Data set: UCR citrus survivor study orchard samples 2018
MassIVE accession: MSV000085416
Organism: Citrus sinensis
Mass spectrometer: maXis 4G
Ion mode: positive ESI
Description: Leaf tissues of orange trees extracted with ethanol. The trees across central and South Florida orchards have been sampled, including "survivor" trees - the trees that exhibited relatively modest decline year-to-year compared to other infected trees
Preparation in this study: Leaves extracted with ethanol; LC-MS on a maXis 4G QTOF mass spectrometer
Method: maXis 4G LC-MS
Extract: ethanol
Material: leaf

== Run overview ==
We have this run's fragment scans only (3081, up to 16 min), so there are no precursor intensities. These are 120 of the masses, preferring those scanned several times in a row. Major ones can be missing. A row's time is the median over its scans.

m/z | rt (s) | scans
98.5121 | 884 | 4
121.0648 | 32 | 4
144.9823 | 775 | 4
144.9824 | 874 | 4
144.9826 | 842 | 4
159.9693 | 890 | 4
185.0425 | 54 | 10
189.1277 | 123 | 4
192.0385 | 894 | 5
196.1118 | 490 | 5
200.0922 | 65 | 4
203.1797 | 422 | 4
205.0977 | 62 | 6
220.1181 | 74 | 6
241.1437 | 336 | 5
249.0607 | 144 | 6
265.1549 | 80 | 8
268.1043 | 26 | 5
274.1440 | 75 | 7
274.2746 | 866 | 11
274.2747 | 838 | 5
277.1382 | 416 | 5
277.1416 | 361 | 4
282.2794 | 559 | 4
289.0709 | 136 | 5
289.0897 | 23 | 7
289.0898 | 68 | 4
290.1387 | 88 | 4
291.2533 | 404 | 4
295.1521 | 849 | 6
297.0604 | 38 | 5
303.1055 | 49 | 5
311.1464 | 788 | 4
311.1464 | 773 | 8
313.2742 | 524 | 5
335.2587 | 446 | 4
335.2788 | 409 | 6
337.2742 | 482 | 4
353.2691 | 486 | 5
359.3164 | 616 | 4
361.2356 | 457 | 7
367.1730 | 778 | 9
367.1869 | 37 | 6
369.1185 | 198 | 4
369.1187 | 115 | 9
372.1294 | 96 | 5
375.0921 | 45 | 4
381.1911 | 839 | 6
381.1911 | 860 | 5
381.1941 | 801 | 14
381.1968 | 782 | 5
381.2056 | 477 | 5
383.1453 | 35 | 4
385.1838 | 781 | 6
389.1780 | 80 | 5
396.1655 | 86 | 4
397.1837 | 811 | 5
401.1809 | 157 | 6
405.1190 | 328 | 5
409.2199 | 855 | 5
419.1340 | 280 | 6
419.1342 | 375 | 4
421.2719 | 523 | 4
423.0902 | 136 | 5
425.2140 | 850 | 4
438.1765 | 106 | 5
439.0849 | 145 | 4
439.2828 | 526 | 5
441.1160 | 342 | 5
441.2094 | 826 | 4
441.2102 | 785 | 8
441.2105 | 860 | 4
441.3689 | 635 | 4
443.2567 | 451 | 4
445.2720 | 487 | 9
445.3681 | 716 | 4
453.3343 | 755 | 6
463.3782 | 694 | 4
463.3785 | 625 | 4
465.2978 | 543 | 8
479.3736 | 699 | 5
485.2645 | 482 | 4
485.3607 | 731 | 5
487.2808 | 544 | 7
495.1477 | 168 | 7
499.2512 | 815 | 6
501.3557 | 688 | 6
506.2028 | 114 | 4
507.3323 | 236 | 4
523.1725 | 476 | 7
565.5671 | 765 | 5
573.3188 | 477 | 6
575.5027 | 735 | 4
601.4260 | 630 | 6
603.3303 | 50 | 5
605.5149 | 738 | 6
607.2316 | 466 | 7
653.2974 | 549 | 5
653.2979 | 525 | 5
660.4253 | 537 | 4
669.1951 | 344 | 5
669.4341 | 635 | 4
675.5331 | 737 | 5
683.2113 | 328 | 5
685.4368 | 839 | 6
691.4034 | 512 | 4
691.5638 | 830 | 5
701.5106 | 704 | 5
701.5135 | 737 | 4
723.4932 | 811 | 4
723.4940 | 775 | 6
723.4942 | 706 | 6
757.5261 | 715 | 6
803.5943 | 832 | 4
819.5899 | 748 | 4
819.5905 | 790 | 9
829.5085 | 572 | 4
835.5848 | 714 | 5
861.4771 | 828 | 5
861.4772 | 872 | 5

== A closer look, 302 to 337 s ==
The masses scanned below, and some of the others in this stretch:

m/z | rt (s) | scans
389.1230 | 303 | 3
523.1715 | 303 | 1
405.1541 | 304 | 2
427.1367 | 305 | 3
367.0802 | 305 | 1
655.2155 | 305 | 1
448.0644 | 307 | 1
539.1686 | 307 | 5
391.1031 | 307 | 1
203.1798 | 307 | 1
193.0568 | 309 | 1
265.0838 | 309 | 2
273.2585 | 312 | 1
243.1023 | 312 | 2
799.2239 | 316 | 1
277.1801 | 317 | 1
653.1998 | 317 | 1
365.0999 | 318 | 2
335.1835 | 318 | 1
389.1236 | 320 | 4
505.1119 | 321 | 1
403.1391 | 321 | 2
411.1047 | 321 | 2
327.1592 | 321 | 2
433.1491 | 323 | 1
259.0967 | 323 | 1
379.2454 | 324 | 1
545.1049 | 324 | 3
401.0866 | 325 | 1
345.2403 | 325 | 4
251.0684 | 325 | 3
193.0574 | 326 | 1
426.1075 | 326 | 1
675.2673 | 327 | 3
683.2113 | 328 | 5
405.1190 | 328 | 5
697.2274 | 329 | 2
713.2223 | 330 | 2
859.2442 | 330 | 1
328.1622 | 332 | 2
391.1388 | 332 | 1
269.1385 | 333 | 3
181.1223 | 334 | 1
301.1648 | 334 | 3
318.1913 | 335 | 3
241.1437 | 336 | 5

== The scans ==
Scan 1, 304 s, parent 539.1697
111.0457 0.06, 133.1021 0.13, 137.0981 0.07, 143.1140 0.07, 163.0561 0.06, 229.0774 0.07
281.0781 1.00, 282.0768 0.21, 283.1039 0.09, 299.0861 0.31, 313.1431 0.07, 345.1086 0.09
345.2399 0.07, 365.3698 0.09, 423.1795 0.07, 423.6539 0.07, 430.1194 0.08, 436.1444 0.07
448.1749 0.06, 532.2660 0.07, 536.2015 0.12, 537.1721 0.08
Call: Best ion formula, uncertain: C30H28NaO8+. This scan alone may not settle the call.

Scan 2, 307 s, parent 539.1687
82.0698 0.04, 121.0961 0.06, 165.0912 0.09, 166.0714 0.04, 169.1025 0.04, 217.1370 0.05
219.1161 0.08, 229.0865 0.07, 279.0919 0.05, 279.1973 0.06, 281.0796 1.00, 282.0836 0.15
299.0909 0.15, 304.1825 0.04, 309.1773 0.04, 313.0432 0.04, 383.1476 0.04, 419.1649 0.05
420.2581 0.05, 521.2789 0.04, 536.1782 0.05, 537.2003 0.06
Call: Peaks explained: 299.0909 C17H15O5+, 219.1161 C17H15+, 165.0912 C10H13O2+. Best ion formula, uncertain: C30H28NaO8+.

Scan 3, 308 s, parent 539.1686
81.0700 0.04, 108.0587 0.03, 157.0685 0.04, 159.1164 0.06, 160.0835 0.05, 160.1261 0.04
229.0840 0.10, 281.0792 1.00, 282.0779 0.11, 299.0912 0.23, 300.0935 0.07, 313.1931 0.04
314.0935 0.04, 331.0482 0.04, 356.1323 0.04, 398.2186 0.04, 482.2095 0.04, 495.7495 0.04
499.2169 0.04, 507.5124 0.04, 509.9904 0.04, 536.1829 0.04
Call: Peaks explained: 299.0912 C17H15O5+, 281.0792 C15H14NaO4+. The ion is C30H28NaO8+.

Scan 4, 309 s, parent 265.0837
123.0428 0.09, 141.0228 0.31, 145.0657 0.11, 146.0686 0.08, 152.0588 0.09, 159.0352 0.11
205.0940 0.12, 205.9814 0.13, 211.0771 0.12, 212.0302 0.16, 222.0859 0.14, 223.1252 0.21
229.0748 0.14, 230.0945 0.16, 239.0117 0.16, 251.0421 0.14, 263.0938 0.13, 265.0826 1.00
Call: The ion is C15H14NaO3+. This ion alone may not settle the call. Some main peaks are unassigned, so the spectrum may be mixed.

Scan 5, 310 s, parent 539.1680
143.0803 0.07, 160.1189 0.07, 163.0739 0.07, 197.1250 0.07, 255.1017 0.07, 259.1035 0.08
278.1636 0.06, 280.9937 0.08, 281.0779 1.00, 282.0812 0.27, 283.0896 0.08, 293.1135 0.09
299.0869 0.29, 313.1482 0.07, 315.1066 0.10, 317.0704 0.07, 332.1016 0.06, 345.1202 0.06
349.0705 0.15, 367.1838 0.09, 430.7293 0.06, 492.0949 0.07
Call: Fragment formulas: 349.0705 C20H13O6+, 315.1066 C14H19O8+, 281.0779 C15H14NaO4+. The ion is C30H28NaO8+.

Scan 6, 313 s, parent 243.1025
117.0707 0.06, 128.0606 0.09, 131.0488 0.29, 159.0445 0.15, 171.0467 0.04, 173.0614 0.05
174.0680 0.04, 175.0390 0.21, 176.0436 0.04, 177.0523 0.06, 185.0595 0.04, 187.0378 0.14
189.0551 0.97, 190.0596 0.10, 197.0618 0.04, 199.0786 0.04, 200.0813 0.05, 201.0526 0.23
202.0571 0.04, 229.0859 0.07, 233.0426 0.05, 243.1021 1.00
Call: The ion is C15H15O3+. This scan alone may not settle the call.

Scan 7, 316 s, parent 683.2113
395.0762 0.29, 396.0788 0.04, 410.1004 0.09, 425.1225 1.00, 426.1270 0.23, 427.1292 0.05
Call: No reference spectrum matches. Candidate ion formulas, none certain: C37H32N4NaO8+ 0.15.

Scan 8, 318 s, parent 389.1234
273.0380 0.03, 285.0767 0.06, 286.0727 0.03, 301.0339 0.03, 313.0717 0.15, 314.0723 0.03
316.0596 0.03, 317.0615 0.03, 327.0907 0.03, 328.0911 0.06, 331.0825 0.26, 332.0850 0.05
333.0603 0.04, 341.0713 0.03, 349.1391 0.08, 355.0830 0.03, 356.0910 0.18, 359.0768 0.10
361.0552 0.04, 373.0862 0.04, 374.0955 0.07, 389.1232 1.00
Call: The ion is C20H21O8+. This scan alone may not settle the call.

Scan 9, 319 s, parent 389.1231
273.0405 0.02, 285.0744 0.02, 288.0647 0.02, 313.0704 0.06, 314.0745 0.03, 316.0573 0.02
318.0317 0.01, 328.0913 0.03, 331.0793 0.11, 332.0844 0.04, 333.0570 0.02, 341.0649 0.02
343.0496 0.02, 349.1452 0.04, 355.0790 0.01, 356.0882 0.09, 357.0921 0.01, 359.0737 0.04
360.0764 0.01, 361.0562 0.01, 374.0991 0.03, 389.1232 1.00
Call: The ion is C20H21O8+. This scan alone may not settle the call.

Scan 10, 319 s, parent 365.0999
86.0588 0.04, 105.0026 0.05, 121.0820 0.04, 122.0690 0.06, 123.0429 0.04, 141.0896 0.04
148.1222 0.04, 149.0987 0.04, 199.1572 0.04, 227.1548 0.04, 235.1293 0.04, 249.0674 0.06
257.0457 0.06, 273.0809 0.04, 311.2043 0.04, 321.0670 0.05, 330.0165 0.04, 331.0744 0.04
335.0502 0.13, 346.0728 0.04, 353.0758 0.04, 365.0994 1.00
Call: Best ion formula, uncertain: C19H18NaO6+. This scan alone may not settle the call.

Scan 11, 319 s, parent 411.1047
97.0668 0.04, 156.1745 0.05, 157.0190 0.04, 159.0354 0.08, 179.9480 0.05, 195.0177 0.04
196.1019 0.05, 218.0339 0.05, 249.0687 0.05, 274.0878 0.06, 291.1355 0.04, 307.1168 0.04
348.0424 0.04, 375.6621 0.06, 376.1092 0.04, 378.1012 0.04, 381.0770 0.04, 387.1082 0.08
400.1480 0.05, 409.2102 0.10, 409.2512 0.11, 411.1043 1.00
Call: Best ion formula, uncertain: C20H20NaO8+. This scan alone may not settle the call.

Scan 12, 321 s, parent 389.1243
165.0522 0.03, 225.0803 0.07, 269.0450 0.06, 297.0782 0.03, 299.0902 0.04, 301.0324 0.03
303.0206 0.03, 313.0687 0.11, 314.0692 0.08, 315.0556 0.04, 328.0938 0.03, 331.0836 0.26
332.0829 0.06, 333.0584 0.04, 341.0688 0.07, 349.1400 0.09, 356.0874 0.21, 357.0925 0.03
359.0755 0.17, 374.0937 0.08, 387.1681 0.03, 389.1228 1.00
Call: Fragments: 359.0755 C18H15O8+, 269.0450 C15H9O5+. Best ion formula, uncertain: C20H21O8+.

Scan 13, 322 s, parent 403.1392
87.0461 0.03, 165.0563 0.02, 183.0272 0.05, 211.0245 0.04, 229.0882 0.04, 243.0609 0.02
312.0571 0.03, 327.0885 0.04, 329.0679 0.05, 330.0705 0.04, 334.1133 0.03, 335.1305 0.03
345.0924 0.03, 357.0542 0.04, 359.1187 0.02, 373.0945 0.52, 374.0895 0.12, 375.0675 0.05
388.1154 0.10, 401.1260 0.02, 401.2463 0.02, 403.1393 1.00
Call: The ion is C21H23O8+.

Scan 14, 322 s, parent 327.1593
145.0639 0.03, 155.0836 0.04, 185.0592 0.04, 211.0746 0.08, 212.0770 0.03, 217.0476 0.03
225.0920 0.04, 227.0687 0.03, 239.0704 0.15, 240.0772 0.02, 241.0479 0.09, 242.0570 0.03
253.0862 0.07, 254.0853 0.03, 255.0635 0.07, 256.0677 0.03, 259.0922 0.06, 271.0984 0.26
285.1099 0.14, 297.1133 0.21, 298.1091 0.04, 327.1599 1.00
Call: The ion is C20H23O4+. This scan alone may not settle the call.

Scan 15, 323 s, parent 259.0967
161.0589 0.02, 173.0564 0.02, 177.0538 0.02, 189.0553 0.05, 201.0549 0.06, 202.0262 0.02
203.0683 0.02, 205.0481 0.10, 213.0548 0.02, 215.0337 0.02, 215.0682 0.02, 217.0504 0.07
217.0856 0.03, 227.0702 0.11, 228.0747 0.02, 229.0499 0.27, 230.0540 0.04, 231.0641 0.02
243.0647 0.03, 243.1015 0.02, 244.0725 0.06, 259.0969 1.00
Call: Assigned product ions: 229.0499 C13H9O4+, 227.0702 C14H11O3+, 217.0504 C12H9O4+. Ion C15H15O4+, likely [M+H]+ of C15H14O4; structure open. Class: Coumarins and derivatives.
Candidates for C15H14O4 [M+H]+, with the chance of each: Xanthoxyletin, COc1c2c(cc3oc(=O)ccc13)OC(C)(C)C=C2 0.24; 5-Methoxyseselin, COc1cc2c(c3oc(=O)ccc13)C=CC(C)(C)O2 0.07; other 0.69

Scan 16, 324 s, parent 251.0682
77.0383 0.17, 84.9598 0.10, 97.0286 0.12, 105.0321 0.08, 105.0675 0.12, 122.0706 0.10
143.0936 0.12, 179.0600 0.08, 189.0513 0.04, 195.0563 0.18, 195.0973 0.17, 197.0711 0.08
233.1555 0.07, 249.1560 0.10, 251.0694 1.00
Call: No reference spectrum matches. No formula scored well. Fragments with one fitting formula: 122.0706 C6H8N3+, 97.0286 C5H5O2+, 77.0383 C6H5+.

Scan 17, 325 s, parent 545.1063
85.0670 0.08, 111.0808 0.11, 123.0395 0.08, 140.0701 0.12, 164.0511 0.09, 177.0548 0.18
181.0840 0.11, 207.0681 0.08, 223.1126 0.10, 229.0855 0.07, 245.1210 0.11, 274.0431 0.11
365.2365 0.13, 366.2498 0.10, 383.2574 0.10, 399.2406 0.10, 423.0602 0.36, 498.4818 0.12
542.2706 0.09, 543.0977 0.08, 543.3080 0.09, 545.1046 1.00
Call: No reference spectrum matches. No formula scored well. Fragments with one fitting formula: 140.0701 C7H10NO2+, 111.0808 C7H11O+.

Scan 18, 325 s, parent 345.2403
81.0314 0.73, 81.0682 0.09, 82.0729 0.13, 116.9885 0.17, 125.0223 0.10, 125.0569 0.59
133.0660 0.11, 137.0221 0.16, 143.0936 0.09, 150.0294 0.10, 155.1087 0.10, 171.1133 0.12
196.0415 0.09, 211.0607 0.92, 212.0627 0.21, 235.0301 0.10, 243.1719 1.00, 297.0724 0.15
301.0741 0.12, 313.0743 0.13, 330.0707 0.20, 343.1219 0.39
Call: Fragment formulas: 243.1719 C15H24NaO+, 81.0314 C3H6NaO+. Best ion formula, uncertain: C20H34NaO3+.

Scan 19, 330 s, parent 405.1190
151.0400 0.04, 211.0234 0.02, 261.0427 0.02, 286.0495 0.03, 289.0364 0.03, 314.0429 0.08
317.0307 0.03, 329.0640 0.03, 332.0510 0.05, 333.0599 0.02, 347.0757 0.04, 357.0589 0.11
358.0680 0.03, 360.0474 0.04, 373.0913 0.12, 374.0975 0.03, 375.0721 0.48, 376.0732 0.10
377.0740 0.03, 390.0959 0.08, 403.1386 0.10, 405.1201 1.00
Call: Fragments: 375.0721 C18H15O9+, 373.0913 C19H17O8+. Ion C20H21O9+, likely [M+H]+ of C20H20O9; structure open. Class: Flavonoids.

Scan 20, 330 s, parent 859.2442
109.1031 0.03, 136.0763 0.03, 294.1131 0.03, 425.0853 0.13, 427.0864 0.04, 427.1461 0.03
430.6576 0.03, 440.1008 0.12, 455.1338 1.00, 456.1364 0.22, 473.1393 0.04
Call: Best ion formula, uncertain: C42H44NaO18+. This scan alone may not settle the call.
Candidates for C21H22O9 [2M+Na]+, with the chance of each: Gardenin A, COc1cc(-c2cc(=O)c3c(O)c(OC)c(OC)c(OC)c3o2)cc(OC)c1OC 0.09; Natsudaidain, COc1ccc(-c2oc3c(OC)c(OC)c(OC)c(OC)c3c(=O)c2O)cc1OC 0.03; other 0.88

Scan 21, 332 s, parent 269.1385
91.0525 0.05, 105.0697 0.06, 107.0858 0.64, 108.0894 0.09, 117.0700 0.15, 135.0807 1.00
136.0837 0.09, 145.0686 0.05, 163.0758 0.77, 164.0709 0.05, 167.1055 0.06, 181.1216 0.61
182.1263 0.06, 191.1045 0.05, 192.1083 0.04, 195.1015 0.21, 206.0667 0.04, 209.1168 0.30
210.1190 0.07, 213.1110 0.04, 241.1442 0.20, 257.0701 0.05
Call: Assigned ions: 163.0758 C10H11O2+, 135.0807 C9H11O+, 107.0858 C8H11+. The ion is C14H21O5+.

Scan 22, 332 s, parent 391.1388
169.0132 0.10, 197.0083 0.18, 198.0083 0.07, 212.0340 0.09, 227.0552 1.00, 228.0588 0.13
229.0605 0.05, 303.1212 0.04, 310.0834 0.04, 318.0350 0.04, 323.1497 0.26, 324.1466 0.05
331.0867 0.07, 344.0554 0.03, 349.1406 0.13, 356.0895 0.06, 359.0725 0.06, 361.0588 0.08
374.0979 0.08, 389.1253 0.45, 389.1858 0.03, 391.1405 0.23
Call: Assigned ions: 227.0552 C10H11O6+, 197.0083 C8H5O6+, 169.0132 C7H5O5+. Best ion formula, uncertain: C20H23O8+.
Candidates for C20H22O8 [M+H]+, with the chance of each: COc1ccc(C2CC(=O)c3c(O)c(OC)c(OC)c(OC)c3O2)cc1OC 0.15; other 0.85

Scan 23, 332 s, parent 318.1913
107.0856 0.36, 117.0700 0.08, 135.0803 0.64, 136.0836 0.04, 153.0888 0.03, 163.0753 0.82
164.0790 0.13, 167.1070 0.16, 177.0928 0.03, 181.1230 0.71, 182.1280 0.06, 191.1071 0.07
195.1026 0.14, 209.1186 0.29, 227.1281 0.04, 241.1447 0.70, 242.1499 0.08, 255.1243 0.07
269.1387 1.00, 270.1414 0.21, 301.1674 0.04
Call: Assigned ions: 269.1387 C14H21O5+, 181.1230 C11H17O2+, 163.0753 C10H11O2+. Ion C15H28NO6+, likely [M+NH4]+ of C15H24O6; structure open.

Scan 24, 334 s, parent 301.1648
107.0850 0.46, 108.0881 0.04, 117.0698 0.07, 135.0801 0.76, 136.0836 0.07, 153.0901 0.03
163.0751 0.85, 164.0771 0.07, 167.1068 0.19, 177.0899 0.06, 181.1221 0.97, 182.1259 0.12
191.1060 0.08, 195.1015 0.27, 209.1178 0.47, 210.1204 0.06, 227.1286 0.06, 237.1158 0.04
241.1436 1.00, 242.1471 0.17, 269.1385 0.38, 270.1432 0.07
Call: Elutes with scan 23, and the two masses fit one molecule, C15H24O6, as [M+NH4]+ there and [M+H]+ here. The ion is then C15H25O6+.

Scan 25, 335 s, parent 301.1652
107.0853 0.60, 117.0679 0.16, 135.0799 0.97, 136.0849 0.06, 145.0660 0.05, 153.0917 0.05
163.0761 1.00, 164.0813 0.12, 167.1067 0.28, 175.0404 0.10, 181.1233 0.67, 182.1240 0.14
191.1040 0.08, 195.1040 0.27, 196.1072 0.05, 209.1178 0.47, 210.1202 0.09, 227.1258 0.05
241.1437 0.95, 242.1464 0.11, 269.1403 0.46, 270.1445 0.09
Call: Elutes with scan 23, and the two masses fit one molecule, C15H24O6, as [M+NH4]+ there and [M+H]+ here. The ion is then C15H25O6+.

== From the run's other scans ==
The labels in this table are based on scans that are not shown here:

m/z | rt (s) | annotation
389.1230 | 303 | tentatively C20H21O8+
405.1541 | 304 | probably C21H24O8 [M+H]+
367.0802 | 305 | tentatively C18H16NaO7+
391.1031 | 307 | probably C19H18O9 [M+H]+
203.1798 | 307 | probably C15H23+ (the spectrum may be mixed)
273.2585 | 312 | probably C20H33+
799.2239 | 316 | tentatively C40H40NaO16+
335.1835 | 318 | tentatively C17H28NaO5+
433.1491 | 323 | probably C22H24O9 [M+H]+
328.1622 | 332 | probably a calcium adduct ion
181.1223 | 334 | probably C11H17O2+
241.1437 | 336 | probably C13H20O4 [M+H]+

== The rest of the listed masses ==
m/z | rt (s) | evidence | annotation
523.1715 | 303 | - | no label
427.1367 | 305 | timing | probably [M+Na]+ of the molecule that gives 405.1541 (C21H24O8)
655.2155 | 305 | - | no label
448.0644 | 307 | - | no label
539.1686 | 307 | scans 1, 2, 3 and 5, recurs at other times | tentatively C30H28NaO8+ (perhaps background, or a peak's tail)
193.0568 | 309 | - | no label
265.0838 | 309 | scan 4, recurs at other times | probably C15H14NaO3+ (the spectrum may be mixed) (perhaps background, or a peak's tail)
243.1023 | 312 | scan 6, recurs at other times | probably C15H15O3+ (perhaps background, or a peak's tail)
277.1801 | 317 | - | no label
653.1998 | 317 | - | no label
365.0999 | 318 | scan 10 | tentatively C19H18NaO6+
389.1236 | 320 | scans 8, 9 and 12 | probably C20H21O8+
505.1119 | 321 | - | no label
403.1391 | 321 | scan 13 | probably C21H23O8+
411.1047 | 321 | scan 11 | tentatively C20H20NaO8+
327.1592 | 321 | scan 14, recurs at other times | probably C20H23O4+ (perhaps background, or a peak's tail)
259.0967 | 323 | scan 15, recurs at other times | probably C15H14O4 [M+H]+ (perhaps background, or a peak's tail)
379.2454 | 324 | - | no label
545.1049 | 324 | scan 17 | no label
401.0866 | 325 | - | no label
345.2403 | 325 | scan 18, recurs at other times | tentatively C20H34NaO3+ (perhaps background, or a peak's tail)
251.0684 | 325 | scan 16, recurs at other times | no label (perhaps background, or a peak's tail)
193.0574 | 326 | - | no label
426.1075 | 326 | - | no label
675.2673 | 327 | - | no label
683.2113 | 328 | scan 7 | no label
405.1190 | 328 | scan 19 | probably C20H20O9 [M+H]+
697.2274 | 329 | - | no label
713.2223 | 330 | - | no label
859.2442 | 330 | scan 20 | tentatively C42H44NaO18+
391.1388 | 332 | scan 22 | tentatively C20H23O8+
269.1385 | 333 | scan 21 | C14H21O5+
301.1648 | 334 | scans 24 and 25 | probably C15H24O6 [M+H]+
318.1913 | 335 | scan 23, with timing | probably [M+NH4]+ of the molecule that gives 301.1648 (C15H24O6)

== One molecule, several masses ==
- At 304 s, 2 masses probably come from one molecule, C21H24O8: 405.1541 [M+H]+ and 427.1367 [M+Na]+.
- At 334 s, 2 masses probably come from one molecule, C15H24O6: 301.1648 [M+H]+ and 318.1913 [M+NH4]+.